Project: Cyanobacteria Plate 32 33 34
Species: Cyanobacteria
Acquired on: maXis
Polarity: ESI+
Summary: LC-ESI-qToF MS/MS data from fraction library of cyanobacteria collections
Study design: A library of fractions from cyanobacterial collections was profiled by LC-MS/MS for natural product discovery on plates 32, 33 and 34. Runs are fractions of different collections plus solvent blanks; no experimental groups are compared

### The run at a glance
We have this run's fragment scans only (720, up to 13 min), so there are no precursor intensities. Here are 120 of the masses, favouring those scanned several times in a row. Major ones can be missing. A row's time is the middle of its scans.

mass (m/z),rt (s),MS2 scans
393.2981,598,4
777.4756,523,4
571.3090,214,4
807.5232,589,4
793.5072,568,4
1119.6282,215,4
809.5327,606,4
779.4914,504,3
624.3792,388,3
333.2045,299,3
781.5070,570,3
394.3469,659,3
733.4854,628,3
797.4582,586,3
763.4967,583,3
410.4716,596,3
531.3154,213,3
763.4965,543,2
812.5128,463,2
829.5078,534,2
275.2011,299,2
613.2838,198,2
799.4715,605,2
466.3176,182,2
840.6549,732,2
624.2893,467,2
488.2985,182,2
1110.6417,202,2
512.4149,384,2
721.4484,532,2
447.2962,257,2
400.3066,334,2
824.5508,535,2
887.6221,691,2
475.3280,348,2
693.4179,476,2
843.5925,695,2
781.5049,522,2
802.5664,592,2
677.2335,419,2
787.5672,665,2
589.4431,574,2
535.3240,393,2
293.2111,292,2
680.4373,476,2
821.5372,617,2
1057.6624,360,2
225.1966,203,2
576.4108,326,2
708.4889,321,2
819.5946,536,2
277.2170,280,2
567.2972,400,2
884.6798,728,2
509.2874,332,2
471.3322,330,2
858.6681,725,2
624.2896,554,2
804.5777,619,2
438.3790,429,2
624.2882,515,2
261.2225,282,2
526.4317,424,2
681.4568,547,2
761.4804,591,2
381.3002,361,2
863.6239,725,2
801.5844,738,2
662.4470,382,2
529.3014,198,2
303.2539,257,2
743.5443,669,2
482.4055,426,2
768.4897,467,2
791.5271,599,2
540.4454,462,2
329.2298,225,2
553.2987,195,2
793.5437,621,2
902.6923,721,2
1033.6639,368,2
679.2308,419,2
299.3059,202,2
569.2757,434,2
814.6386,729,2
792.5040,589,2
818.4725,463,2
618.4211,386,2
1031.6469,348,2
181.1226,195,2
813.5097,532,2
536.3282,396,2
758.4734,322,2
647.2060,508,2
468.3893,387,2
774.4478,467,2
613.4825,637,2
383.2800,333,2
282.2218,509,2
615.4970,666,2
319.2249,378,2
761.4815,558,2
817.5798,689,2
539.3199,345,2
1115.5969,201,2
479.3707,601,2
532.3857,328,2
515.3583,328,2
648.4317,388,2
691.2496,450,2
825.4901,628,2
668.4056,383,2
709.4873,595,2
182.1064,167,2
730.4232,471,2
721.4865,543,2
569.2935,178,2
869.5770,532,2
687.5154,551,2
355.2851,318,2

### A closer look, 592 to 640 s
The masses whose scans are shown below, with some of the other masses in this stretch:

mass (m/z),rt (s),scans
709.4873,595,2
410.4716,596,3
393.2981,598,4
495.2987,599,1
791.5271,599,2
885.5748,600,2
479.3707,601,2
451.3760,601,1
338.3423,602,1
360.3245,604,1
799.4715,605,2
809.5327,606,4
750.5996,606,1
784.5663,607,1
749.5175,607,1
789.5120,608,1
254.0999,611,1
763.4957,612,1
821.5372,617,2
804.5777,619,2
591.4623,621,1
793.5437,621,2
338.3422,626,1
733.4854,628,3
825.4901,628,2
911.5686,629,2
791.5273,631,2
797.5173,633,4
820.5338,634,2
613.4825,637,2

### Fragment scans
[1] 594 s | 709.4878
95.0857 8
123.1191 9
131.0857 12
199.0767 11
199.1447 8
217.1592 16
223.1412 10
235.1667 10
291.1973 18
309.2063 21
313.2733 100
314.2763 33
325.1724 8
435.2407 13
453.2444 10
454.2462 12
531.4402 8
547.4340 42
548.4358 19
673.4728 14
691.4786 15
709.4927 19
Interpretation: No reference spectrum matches. No formula scored well. Neutral losses: H2O to 691.4786, C6H10O5 to 547.4340. Small ions: 131.0857 C10H11+, 95.0857 C7H11+.

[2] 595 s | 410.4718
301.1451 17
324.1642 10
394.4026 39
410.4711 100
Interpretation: Best ion formula, uncertain: C28H60N+.

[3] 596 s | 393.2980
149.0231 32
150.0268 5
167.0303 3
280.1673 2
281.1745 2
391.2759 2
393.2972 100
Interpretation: Likely formula C22H42O4 ([M+Na]+, ion C22H42NaO4+).

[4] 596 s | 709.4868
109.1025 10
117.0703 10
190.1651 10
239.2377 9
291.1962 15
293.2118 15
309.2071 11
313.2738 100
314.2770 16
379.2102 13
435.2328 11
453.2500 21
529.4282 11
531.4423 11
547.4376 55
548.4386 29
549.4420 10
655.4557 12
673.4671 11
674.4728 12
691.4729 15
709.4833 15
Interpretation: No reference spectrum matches. No formula scored well. Neutral losses: H2O to 691.4729, 2 H2O to 673.4671, 3 H2O to 655.4557. Small ions: 117.0703 C9H9+.

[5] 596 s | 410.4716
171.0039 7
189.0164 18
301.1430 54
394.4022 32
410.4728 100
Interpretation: Best ion formula, uncertain: C28H60N+. Some main peaks are unassigned, so the spectrum may be mixed.

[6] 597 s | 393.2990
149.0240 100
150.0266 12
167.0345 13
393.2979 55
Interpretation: Likely formula C22H42O4 ([M+Na]+, ion C22H42NaO4+).

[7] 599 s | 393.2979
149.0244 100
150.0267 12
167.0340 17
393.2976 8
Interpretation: Ion formula C22H42NaO4+; adduct and structure open. This ion alone may not settle the call.

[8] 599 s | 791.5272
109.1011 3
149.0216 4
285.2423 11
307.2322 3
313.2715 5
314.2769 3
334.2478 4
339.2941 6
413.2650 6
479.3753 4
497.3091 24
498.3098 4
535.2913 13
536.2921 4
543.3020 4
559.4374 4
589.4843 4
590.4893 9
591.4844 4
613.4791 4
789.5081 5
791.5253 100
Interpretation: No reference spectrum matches. No formula scored well. Small ions: 109.1011 C8H13+.

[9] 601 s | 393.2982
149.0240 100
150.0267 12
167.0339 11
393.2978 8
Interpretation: Likely formula C22H42O4 ([M+Na]+, ion C22H42NaO4+).

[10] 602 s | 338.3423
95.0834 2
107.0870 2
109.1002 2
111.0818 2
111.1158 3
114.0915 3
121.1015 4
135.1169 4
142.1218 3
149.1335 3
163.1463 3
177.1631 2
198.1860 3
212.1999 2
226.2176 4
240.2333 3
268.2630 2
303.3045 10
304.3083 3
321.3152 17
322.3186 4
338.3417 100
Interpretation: Peaks explained: 321.3152 C22H41O+, 303.3045 C22H39+. Likely formula C22H43NO ([M+H]+, ion C22H44NO+). Class: Fatty Acyls.

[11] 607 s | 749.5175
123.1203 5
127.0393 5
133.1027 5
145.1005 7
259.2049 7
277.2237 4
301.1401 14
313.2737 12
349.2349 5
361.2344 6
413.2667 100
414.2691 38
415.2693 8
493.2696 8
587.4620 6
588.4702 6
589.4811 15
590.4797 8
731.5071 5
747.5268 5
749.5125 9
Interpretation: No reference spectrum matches. Formula candidates: C38H73N2O12+ 0.59. The first would be C38H72N2O12 as [M+H]+. Assuming C38H73N2O12+: assigned product ions: 413.2667 C21H37N2O6+, 313.2737 C19H37O3+, 301.1401 C13H21N2O6+.

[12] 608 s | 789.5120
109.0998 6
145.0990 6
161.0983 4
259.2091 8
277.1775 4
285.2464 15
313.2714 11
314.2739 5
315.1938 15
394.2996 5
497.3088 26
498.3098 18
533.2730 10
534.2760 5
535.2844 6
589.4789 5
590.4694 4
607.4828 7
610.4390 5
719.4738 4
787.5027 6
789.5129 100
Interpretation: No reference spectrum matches. No formula scored well.

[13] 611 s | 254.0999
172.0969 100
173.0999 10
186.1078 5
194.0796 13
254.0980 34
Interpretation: Assigned product ions: 194.0796 C8H13NNaO3+, 172.0969 C8H14NO3+. Likely formula C10H17NO5 ([M+Na]+, ion C10H17NNaO5+). Class: Carboxylic acids and derivatives.
Structure candidates for C10H17NO5 [M+Na]+, most likely first: 2-[acetyl(2-acetyloxyethyl)amino]ethyl acetate, CC(=O)OCCN(CCOC(C)=O)C(C)=O (0.42); (2-acetamido-3-acetyloxybutyl) acetate, CC(=O)NC(COC(C)=O)C(C)OC(C)=O (0.04); CC(=O)OCC(COC(C)=O)N(C)C(C)=O (in silico) (0.03); other (0.51)

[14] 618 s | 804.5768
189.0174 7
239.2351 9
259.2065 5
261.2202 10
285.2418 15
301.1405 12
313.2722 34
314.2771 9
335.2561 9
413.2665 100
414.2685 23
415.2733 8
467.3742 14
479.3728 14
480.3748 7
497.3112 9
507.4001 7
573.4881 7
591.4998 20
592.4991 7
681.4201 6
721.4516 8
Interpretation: Best ion formula, uncertain: C43H83NO10P+. This spectrum alone may not be enough to confirm it.

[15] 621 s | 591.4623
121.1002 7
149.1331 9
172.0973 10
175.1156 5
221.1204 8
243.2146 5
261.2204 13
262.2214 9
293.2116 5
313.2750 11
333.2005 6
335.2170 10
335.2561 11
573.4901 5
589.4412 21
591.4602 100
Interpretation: Peaks explained: 335.2561 C21H35O3+, 313.2750 C19H37O3+, 293.2116 C18H29O3+, 261.2204 C18H29O+, 149.1331 C11H17+, 121.1002 C9H13+. Best ion formula, uncertain: C36H63O6+.

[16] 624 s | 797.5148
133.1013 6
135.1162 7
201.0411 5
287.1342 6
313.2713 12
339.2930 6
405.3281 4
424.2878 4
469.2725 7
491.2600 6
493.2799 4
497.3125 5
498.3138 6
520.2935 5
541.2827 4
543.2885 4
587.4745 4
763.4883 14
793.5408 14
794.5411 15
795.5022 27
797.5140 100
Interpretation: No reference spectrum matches. No formula scored well. Small ions: 135.1162 C10H15+, 133.1013 C10H13+.

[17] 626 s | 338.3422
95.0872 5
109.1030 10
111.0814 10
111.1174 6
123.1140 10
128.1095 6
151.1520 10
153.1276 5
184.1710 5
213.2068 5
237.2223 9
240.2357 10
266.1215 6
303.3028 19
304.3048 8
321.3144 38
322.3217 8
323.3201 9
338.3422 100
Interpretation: Fragment formulas: 321.3144 C22H41O+, 303.3028 C22H39+. Ion formula C22H44NO+; adduct and structure open.

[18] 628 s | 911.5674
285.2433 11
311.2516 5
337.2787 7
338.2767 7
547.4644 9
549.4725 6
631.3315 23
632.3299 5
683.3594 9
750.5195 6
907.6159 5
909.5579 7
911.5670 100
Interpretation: Peaks explained: 549.4725 C31H65O7+, 285.2433 C17H33O3+. Best ion formula, uncertain: C49H84O13P+.

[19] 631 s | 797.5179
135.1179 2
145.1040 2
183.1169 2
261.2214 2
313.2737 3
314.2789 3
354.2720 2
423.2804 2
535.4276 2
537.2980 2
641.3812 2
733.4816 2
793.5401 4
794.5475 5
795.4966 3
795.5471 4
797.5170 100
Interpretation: Assigned ions: 733.4816 C40H70NaO10+, 313.2737 C19H37O3+, 261.2214 C18H29O+, 183.1169 C14H15+. Best ion formula, uncertain: C45H74NaO10+.

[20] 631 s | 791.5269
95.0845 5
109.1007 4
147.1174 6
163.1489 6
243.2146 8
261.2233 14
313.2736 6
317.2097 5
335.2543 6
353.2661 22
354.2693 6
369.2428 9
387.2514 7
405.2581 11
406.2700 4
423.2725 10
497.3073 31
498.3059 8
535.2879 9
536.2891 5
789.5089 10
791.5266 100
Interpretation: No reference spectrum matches. No formula scored well. Small ions: 163.1489 C12H19+, 147.1174 C11H15+, 109.1007 C8H13+.

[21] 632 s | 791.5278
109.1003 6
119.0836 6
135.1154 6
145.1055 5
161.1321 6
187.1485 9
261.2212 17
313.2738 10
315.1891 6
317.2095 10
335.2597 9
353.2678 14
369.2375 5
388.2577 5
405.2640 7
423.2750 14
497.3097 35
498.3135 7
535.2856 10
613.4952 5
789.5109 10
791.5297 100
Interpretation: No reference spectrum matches. No formula scored well. Small ions: 161.1321 C12H17+.

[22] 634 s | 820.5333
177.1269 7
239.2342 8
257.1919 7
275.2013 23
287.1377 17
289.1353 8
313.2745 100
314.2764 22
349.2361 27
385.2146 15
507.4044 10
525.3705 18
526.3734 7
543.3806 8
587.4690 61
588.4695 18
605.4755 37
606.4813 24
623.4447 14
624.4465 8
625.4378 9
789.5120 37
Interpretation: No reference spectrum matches. No formula scored well.

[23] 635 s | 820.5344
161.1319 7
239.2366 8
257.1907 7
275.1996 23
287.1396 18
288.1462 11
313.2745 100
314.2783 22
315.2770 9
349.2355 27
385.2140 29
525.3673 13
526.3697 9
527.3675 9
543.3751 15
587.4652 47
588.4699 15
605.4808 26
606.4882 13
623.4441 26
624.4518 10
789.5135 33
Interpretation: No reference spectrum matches. No formula scored well. Small ions: 161.1319 C12H17+.

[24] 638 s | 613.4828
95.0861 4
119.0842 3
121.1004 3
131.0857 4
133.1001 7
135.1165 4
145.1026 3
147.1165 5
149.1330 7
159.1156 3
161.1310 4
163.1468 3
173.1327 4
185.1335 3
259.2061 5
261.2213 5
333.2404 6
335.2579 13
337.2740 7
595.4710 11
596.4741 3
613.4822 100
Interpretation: Fragment formulas: 595.4710 C39H63O4+, 335.2579 C21H35O3+. Likely formula C39H64O5 ([M+H]+, ion C39H65O5+). Class: Glycerolipids.

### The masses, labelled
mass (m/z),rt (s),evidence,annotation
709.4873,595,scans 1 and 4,no label
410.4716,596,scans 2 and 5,tentatively C28H60N+
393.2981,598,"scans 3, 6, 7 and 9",probably C22H42O4 [M+Na]+
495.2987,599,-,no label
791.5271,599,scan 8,no label
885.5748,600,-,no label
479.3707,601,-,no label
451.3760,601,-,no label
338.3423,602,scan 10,probably C22H43NO [M+H]+
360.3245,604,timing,probably [M+Na]+ of the molecule that gives 338.3423 (C22H43NO)
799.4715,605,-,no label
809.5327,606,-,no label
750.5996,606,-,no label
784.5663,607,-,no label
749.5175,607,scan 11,no label
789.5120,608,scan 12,no label
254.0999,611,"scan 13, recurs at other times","probably C10H17NO5 [M+Na]+ (perhaps background, or a peak's tail)"
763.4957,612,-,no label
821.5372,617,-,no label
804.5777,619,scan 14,tentatively C43H83NO10P+
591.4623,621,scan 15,tentatively C36H63O6+
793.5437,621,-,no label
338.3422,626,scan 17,C22H44NO+
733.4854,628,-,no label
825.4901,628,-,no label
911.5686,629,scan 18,tentatively C49H84O13P+
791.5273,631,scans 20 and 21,no label
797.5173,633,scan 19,tentatively C45H74NaO10+
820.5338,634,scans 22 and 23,no label
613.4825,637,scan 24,probably C39H64O5 [M+H]+

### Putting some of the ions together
- At 602 s, 2 masses probably come from one molecule, C22H43NO: 338.3423 [M+H]+ and 360.3245 [M+Na]+.